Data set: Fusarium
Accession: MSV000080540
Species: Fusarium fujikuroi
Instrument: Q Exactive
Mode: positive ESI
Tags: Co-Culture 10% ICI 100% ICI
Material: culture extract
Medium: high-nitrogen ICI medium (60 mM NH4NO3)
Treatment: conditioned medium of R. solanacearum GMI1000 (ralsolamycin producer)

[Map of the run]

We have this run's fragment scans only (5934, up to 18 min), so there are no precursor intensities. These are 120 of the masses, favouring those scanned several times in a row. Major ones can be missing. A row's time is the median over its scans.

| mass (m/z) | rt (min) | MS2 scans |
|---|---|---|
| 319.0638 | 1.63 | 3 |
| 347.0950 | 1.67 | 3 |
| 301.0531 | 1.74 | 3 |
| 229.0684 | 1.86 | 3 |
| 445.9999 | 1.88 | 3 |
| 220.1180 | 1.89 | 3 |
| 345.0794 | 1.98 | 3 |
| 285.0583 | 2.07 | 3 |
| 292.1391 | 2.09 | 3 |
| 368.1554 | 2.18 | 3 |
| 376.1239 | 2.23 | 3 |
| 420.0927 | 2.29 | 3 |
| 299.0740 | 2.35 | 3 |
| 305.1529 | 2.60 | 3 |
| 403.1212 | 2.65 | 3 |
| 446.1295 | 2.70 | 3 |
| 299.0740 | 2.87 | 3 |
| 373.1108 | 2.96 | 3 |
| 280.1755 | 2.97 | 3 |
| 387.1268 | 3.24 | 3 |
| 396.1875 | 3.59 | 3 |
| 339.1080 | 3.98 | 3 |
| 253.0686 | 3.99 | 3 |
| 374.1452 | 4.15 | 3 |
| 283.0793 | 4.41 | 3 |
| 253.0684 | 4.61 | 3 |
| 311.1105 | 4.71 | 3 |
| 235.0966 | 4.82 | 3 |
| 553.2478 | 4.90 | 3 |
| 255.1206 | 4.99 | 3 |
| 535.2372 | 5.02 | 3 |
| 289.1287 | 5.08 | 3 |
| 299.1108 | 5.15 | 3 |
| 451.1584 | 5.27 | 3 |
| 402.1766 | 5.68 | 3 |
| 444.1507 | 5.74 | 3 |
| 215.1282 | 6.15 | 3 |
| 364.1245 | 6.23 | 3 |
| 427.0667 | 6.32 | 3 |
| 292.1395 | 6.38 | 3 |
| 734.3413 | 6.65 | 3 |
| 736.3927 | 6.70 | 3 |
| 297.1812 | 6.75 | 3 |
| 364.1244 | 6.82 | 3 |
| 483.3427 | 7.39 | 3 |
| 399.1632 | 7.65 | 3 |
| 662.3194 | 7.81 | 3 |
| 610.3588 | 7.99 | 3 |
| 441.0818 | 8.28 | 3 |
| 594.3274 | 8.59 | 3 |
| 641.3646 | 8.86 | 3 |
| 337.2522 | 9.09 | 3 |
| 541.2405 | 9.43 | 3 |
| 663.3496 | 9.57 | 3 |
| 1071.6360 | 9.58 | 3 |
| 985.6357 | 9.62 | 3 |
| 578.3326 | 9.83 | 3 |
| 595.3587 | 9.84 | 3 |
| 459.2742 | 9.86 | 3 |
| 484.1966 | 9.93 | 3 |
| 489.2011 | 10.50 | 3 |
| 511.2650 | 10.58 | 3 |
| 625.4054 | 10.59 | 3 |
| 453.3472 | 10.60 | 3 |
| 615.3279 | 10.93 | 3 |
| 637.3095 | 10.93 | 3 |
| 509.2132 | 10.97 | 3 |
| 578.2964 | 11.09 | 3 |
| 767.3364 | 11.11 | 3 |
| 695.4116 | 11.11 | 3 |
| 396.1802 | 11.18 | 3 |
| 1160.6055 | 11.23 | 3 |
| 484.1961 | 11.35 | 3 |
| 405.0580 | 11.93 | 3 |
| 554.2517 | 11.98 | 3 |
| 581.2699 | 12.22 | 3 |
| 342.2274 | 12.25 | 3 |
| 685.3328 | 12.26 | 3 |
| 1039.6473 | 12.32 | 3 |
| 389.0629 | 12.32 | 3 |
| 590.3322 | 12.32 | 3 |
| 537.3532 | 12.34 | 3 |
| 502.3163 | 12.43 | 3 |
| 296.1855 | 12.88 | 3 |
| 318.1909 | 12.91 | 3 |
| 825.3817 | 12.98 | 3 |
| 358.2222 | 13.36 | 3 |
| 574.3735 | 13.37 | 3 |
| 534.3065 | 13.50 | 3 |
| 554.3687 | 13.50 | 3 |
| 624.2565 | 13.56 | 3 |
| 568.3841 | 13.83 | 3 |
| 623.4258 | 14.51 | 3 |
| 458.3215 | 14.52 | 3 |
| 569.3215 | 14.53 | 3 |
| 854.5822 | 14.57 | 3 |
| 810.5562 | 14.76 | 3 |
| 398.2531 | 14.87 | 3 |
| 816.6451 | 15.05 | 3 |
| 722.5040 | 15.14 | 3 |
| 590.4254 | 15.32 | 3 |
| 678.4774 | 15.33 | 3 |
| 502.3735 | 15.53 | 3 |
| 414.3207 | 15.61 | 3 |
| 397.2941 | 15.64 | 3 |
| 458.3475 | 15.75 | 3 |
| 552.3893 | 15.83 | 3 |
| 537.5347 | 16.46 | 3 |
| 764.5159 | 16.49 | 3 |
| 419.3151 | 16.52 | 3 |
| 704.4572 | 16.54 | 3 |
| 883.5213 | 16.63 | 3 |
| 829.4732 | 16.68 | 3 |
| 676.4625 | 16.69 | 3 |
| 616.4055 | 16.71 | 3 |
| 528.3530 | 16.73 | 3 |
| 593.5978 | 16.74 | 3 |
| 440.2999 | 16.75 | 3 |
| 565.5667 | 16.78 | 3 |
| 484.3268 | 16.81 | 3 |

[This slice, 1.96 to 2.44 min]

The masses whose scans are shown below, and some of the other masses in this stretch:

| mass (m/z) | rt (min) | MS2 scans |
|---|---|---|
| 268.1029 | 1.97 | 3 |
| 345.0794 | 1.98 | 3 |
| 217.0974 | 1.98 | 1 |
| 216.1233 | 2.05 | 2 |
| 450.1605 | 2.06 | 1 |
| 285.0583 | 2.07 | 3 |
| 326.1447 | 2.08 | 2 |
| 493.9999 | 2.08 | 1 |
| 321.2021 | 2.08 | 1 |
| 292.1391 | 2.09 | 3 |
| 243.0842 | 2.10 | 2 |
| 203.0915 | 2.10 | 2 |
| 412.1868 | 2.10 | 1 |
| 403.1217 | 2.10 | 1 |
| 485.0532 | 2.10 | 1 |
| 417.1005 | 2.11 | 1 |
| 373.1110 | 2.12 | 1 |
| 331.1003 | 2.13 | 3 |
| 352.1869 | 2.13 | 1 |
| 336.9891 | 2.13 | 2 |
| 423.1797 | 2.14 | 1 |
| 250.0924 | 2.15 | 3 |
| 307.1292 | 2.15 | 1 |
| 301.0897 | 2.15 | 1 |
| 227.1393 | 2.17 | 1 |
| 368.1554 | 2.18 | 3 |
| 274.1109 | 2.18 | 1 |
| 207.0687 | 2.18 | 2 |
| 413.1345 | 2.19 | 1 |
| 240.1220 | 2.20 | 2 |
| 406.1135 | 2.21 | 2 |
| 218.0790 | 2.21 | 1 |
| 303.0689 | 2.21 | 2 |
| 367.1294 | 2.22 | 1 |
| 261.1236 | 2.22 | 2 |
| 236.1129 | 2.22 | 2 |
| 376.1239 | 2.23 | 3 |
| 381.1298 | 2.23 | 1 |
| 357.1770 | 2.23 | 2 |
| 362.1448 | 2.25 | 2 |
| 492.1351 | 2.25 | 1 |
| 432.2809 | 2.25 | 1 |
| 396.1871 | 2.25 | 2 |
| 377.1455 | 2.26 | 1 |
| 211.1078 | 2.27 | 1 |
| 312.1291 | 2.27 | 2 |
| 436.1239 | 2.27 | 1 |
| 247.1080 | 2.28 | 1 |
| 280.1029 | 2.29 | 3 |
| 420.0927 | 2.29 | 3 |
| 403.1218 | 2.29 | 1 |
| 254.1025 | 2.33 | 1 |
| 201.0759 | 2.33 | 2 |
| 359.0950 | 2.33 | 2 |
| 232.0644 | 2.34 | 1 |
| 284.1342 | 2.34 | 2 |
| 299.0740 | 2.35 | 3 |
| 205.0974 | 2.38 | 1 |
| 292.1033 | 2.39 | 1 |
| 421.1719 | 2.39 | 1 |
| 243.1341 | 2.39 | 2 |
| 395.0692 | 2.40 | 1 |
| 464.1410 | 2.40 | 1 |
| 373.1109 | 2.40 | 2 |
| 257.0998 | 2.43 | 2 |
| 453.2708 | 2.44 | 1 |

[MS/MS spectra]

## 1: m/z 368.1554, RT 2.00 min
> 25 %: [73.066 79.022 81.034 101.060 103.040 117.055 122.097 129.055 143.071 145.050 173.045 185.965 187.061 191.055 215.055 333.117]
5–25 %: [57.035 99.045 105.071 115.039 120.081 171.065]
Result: Tentative composition C14H26NO10+.
Peak assignments:
- 57.035 C3H5O+
- 73.066 C4H9O+
- 81.034 C5H5O+
- 99.045 C5H7O2+
- 101.060 C5H9O2+
- 103.040 C4H7O3+
- 105.071 C8H9+
- 115.039 C5H7O3+
- 117.055 C5H9O3+
- 129.055 C6H9O3+
- 145.050 C6H9O4+
- 171.065 C8H11O4+
- 173.045 C7H9O5+
- 187.061 C8H11O5+
- 191.055 C7H11O6+

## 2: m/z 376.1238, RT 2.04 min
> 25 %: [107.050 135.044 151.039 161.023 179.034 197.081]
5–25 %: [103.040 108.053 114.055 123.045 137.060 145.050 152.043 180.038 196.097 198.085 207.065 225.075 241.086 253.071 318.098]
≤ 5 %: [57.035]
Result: Low-mass fragments fit 123.045 C7H7O2+, 114.055 C5H8NO2+, 107.050 C7H7O+, 103.040 C4H7O3+. No confident formula. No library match.

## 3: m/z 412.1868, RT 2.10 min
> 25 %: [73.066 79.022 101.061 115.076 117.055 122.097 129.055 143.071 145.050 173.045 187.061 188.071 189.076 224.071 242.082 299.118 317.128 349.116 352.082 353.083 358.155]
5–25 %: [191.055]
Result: Low-mass fragments fit 129.055 C6H9O3+, 122.097 C8H12N+, 117.055 C5H9O3+, 115.076 C6H11O2+, 101.061 C5H9O2+. Ranked ion formulas (unconfirmed): C22H26N3O5+, score 0.46. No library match.

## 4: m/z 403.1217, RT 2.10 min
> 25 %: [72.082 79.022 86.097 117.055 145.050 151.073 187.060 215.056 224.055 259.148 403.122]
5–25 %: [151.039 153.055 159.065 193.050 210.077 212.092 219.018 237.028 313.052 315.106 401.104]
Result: Low-mass fragments fit 117.055 C5H9O3+, 86.097 C5H12N+. Often a marker: 86.097 (leucine or isoleucine immonium); isomers are possible. No confident formula. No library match.

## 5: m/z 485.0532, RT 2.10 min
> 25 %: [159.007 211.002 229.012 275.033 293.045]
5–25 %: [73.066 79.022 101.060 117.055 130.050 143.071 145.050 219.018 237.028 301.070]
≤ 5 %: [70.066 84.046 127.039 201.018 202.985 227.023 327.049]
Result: Low-mass fragments fit 130.050 C5H8NO3+, 117.055 C5H9O3+, 101.060 C5H9O2+. No confident formula. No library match.

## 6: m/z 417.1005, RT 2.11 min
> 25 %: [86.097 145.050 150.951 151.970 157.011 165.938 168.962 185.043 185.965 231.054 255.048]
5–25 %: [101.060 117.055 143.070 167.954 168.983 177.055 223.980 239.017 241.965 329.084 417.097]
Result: Low-mass fragments fit 117.055 C5H9O3+, 101.060 C5H9O2+, 86.097 C5H12N+. Often a marker: 86.097 (leucine or isoleucine immonium); isomers are possible. No confident formula. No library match.

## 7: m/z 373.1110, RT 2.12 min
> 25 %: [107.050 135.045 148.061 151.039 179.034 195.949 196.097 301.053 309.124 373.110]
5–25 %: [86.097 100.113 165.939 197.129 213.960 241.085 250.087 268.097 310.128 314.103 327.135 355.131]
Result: Low-mass fragments fit 107.050 C7H7O+, 100.113 C6H14N+, 86.097 C5H12N+. Often a marker: 86.097 (leucine or isoleucine immonium); isomers are possible. No confident formula. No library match.

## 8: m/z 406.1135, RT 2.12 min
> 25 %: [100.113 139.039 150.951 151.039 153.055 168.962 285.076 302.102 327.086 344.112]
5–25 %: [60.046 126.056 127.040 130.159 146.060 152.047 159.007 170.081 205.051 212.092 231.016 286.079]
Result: Low-mass fragments fit 139.039 C7H7O3+, 130.159 C8H20N+, 127.040 C6H7O3+, 126.056 C6H8NO2+, 100.113 C6H14N+. No confident formula. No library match.

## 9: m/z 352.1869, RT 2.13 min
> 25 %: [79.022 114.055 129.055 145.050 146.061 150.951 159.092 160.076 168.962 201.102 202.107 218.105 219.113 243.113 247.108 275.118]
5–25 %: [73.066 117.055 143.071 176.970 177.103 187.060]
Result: Low-mass fragments fit 159.092 C10H11N2+, 129.055 C6H9O3+, 117.055 C5H9O3+, 114.055 C5H8NO2+. Often a marker: 159.092 (tryptophan immonium); isomers are possible. No confident formula. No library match.

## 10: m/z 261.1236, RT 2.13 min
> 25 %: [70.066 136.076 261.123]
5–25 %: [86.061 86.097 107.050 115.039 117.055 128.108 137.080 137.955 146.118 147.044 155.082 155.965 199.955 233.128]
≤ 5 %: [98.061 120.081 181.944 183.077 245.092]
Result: [M+H]+ of C14H16N2O3: cyclo(tyrosyl-prolyl), O=C1NC(Cc2ccc(O)cc2)C(=O)N2CCCC12, or an isomer much like it. Class: Carboxylic acids and derivatives.
Peak assignments:
- 70.066 C4H8N+
- 86.061 C4H8NO+
- 86.097 C5H12N+
- 107.050 C7H7O+
- 115.039 C5H7O3+
- 117.055 C5H9O3+
- 136.076 C8H10NO+
- 147.044 C9H7O2+
- 155.082 C7H11N2O2+
- 233.128 C13H17N2O2+ (CO lost)
- 261.123 C14H17N2O3+ (precursor)

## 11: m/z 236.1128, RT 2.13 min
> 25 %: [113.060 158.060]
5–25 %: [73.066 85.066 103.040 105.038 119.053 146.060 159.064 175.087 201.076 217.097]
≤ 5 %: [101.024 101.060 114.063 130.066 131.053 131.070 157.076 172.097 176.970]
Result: Tentative composition C9H18NO6+. This scan alone may not settle the call. Some main peaks are unassigned, so the spectrum may be mixed.

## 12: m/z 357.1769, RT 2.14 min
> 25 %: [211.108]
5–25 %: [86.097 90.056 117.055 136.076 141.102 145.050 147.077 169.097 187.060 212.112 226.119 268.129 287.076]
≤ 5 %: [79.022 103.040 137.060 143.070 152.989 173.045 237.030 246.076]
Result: Low-mass fragments fit 147.077 C5H11N2O3+, 141.102 C7H13N2O+, 136.076 C8H10NO+, 117.055 C5H9O3+, 90.056 C3H8NO2+, 86.097 C5H12N+. Ranked ion formulas (unconfirmed): C15H25N4O6+, score 0.43. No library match.

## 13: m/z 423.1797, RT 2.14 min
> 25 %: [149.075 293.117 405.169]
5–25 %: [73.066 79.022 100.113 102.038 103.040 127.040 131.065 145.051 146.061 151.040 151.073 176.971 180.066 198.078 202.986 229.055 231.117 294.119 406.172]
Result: Likely formula C17H30N2O8S ([M+H]+, ion C17H31N2O8S+).
Candidates for C17H30N2O8S [M+H]+, with the chance of each:
- CC(C)(CO)C(O)C(=O)NCCC(=O)NCCSC(=O)CC(O)CCC(=O)O: 11%
- CC(O)(CC(=O)O)CC(=O)SCCNC(=O)CCNC(=O)C(O)C(C)(C)CO (in silico): 5%
- other: 84%
Peak assignments:
- 73.066 C4H9O+
- 79.022 C2H7OS+
- 100.113 C6H14N+
- 102.038 C4H8NS+
- 103.040 C4H7O3+
- 127.040 C6H7O3+
- 131.065 C5H11N2S+
- 145.051 C6H9O4+
- 146.061 C9H8NO+
- 149.075 C5H13N2OS+
- 151.040 C8H7O3+
- 180.066 C9H10NO3+
- 198.078 C9H12NO4+
- 202.986 C3H7O8S+
- 231.117 C10H19N2O2S+
- 293.117 C11H21N2O5S+
- 405.169 C17H29N2O7S+ (H2O lost)

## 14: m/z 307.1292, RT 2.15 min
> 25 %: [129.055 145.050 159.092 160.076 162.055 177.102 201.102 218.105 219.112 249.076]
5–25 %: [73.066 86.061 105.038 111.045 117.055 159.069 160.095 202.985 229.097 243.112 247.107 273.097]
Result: Low-mass fragments fit 159.092 C10H11N2+, 129.055 C6H9O3+, 117.055 C5H9O3+, 111.045 C6H7O2+, 86.061 C4H8NO+, 73.066 C4H9O+. Often a marker: 159.092 (tryptophan immonium); isomers are possible. Ranked ion formulas (unconfirmed): C15H19N2O5+, score 0.21. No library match.

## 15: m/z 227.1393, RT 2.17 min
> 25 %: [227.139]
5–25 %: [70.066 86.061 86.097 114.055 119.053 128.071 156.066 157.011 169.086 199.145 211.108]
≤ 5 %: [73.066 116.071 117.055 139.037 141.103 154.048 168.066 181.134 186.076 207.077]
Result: Likely formula C11H18N2O3 ([M+H]+, ion C11H19N2O3+). Class: Carboxylic acids and derivatives.
Peak assignments:
- 70.066 C4H8N+
- 73.066 C4H9O+
- 86.061 C4H8NO+
- 86.097 C5H12N+
- 114.055 C5H8NO2+
- 116.071 C5H10NO2+
- 117.055 C5H9O3+
- 128.071 C6H10NO2+ (C5H9NO lost)
- 141.103 C7H13N2O+ (C4H6O2 lost)
- 156.066 C7H10NO3+ (C4H9N lost)
- 168.066 C8H10NO3+ (C3H9N lost)
- 169.086 C9H13O3+ (C2H6N2 lost)
- 181.134 C10H17N2O+ (CH2O2 lost)
- 199.145 C10H19N2O2+ (CO lost)
- 211.108 C10H15N2O3+ (CH4 lost)
- 227.139 C11H19N2O3+ (precursor)

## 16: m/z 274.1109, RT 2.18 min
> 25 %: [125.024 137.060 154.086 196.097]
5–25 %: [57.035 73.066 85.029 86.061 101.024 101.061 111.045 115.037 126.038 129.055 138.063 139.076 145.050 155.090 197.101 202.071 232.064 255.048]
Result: Ranked ion formulas (unconfirmed): C12H20NO4S+, score 0.72. The first would be C12H19NO4S as [M+H]+. Under C12H20NO4S+: fragment formulas: 232.064 C9H14NO4S+, 196.097 C10H14NO3+, 154.086 C8H12NO2+, 145.050 C6H9O4+, 139.076 C8H11O2+, 137.060 C8H9O2+, 129.055 C6H9O3+, 126.038 C6H8NS+, 125.024 C6H5O3+, 111.045 C6H7O2+, 101.061 C5H9O2+, 101.024 C4H5O3+, 86.061 C4H8NO+, 85.029 C4H5O2+, 73.066 C4H9O+, 57.035 C3H5O+. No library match.

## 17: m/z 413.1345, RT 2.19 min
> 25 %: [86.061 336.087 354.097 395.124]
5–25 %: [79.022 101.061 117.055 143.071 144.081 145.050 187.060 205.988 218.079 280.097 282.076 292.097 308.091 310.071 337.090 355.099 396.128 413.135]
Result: Ranked ion formulas (unconfirmed): C21H21N2O7+, score 0.85. The first would be C21H20N2O7 as [M+H]+. Under C21H21N2O7+: fragment formulas: 395.124 C21H19N2O6+, 354.097 C19H16NO6+, 336.087 C19H14NO5+, 310.071 C17H12NO5+, 292.097 C18H14NO3+, 282.076 C16H12NO4+, 280.097 C17H14NO3+, 187.060 C8H11O5+, 145.050 C6H9O4+, 144.081 C10H10N+, 117.055 C5H9O3+, 101.061 C5H9O2+, 86.061 C4H8NO+. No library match.

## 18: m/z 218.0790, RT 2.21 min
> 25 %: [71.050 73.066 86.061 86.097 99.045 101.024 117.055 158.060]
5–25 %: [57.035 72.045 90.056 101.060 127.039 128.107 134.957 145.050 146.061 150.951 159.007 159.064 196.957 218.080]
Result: Losses from the precursor: C3H9N to 159.007. Low-mass fragments fit 127.039 C6H7O3+, 117.055 C5H9O3+, 101.060 C5H9O2+, 101.024 C4H5O3+, 99.045 C5H7O2+, 90.056 C3H8NO2+, 86.061 C4H8NO+. No confident formula. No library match.

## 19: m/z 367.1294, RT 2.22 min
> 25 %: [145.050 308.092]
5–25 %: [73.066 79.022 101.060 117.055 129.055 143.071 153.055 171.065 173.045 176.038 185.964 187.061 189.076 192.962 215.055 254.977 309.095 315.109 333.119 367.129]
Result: Low-mass fragments fit 173.045 C7H9O5+, 129.055 C6H9O3+, 117.055 C5H9O3+, 101.060 C5H9O2+. Ranked ion formulas (unconfirmed): C20H19N2O5+, score 0.15. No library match.

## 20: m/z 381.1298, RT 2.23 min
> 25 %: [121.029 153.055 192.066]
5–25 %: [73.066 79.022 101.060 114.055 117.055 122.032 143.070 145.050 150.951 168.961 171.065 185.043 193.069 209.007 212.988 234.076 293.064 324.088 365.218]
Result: Tentative composition C20H22NaO6+.
Peak assignments:
- 73.066 C4H9O+
- 101.060 C5H9O2+
- 117.055 C5H9O3+
- 121.029 C7H5O2+
- 145.050 C6H9O4+
- 153.055 C8H9O3+
- 171.065 C8H11O4+
- 185.043 C6H10NaO5+
- 209.007 C7H6NaO6+

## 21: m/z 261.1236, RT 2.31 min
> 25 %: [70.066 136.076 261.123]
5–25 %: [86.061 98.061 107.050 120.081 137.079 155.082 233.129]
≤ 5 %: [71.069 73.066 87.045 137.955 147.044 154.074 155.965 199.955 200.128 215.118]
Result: [M+H]+ of C14H16N2O3: cyclo(tyrosyl-prolyl), O=C1NC(Cc2ccc(O)cc2)C(=O)N2CCCC12, or an isomer much like it. Class: Carboxylic acids and derivatives.
Peak assignments:
- 70.066 C4H8N+
- 86.061 C4H8NO+
- 98.061 C5H8NO+
- 107.050 C7H7O+
- 120.081 C8H10N+
- 136.076 C8H10NO+
- 147.044 C9H7O2+
- 155.082 C7H11N2O2+
- 233.129 C13H17N2O2+ (CO lost)
- 261.123 C14H17N2O3+ (precursor)

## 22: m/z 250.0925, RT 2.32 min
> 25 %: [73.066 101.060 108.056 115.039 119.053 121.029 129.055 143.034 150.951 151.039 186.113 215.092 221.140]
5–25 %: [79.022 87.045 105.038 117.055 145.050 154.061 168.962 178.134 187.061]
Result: Low-mass fragments fit 154.061 C6H8N3O2+, 129.055 C6H9O3+, 117.055 C5H9O3+, 115.039 C5H7O3+, 108.056 C5H6N3+, 101.060 C5H9O2+, 87.045 C4H7O2+. No confident formula. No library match.

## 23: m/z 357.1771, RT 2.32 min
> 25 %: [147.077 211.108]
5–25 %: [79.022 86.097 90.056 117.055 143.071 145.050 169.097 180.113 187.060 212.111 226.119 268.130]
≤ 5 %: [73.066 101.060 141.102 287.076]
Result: Ranked ion formulas (unconfirmed): C15H25N4O6+, score 0.62. The first would be C15H24N4O6 as [M+H]+. Under C15H25N4O6+: fragments: 268.130 C12H18N3O4+, 226.119 C10H16N3O3+, 211.108 C10H15N2O3+, 187.060 C8H11O5+, 180.113 C9H14N3O+, 169.097 C8H13N2O2+, 147.077 C5H11N2O3+, 145.050 C6H9O4+, 141.102 C7H13N2O+, 117.055 C5H9O3+, 101.060 C5H9O2+, 90.056 C3H8NO2+, 86.097 C5H12N+, 73.066 C4H9O+. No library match.

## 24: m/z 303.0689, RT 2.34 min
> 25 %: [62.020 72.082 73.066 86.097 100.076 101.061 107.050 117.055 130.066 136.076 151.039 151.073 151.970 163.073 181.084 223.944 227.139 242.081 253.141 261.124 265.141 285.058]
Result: Low-mass fragments fit 117.055 C5H9O3+, 107.050 C7H7O+, 101.061 C5H9O2+, 100.076 C5H10NO+, 86.097 C5H12N+. Often a marker: 86.097 (leucine or isoleucine immonium); isomers are possible. No confident formula. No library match.

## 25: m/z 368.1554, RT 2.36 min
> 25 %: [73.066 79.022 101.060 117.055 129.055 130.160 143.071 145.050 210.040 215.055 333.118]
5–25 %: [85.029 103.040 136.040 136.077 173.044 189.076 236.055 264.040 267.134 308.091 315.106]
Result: Tentative composition C14H26NO10+. This scan alone may not settle the call.
Peak assignments:
- 73.066 C4H9O+
- 85.029 C4H5O2+
- 101.060 C5H9O2+
- 103.040 C4H7O3+
- 117.055 C5H9O3+
- 129.055 C6H9O3+
- 145.050 C6H9O4+
- 173.044 C7H9O5+
- 189.076 C8H13O5+
- 236.055 C11H10NO5+
- 333.118 C14H21O9+ (H2O + NH3 lost)

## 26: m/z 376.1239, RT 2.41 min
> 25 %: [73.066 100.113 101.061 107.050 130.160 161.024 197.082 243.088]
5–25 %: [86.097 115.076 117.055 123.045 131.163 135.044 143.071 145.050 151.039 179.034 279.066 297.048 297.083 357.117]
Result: Tentative composition C15H22NO10+.
Peak assignments:
- 73.066 C4H9O+
- 101.061 C5H9O2+
- 107.050 C7H7O+
- 115.076 C6H11O2+
- 117.055 C5H9O3+
- 123.045 C7H7O2+
- 135.044 C8H7O2+
- 145.050 C6H9O4+
- 151.039 C8H7O3+
- 161.024 C9H5O3+
- 179.034 C9H7O4+
- 197.082 C10H13O4+
- 243.088 C11H15O6+
- 297.083 C10H17O10+ (C5H5N lost)

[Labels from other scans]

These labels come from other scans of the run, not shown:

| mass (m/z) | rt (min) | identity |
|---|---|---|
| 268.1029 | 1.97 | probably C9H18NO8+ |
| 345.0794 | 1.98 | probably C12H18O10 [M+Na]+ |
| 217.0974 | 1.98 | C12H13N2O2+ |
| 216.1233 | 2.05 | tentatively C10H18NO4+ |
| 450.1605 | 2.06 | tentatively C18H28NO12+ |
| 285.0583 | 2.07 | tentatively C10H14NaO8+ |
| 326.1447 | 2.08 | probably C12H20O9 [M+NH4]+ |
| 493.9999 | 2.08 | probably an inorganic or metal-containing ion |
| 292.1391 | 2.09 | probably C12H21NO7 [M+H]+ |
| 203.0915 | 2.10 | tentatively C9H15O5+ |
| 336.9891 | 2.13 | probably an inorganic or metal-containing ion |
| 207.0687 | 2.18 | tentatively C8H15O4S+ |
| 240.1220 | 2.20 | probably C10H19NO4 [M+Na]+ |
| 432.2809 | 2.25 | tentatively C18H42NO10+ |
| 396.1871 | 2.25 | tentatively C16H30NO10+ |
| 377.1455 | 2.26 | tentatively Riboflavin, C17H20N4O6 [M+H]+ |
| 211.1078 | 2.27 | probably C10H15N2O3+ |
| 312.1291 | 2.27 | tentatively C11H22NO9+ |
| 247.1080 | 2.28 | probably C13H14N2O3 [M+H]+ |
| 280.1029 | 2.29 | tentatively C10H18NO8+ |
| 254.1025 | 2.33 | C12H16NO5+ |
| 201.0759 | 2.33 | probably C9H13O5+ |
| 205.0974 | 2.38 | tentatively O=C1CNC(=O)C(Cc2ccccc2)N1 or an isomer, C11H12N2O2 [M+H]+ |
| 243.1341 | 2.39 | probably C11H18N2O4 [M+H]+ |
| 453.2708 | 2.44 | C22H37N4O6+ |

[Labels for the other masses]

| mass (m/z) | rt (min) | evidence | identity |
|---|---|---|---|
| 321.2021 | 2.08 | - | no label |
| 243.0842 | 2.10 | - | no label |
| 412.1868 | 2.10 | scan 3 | no label |
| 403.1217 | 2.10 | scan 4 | no label |
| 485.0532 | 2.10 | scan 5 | no label |
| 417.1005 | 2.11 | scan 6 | no label |
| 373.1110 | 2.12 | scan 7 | no label |
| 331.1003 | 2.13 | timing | probably [M+Na]+ of the molecule that gives 326.1447 (C12H20O9) |
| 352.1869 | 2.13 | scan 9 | no label |
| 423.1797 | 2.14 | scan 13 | probably C17H30N2O8S [M+H]+ |
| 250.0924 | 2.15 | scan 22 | no label |
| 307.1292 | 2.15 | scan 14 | no label |
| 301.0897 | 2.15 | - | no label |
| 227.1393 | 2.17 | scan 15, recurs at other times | probably C11H18N2O3 [M+H]+ (perhaps background, or a peak's tail) |
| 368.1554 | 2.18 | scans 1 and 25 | tentatively C14H26NO10+ |
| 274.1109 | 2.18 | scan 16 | no label |
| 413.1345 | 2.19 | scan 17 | no label |
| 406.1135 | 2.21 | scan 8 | no label |
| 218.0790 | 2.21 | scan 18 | no label |
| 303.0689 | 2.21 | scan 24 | no label |
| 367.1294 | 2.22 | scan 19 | no label |
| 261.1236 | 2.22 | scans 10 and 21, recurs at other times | cyclo(tyrosyl-prolyl) or an isomer, C14H16N2O3 [M+H]+ (perhaps background, or a peak's tail) |
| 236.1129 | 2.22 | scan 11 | tentatively C9H18NO6+ (the spectrum may be mixed) |
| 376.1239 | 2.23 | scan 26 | tentatively C15H22NO10+ |
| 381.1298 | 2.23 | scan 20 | tentatively C20H22NaO6+ |
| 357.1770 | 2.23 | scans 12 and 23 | no label |
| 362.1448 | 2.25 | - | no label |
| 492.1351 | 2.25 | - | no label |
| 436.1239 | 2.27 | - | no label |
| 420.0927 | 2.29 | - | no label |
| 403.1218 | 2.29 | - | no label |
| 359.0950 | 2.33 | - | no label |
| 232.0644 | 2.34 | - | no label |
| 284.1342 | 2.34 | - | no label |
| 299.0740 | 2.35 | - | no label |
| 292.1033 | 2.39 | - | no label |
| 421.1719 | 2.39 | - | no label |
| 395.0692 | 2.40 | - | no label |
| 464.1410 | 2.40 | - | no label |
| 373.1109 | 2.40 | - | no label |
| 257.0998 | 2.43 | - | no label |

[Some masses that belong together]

- At 2.08 min, 2 masses probably come from one molecule, C12H20O9: 326.1447 [M+NH4]+ and 331.1003 [M+Na]+.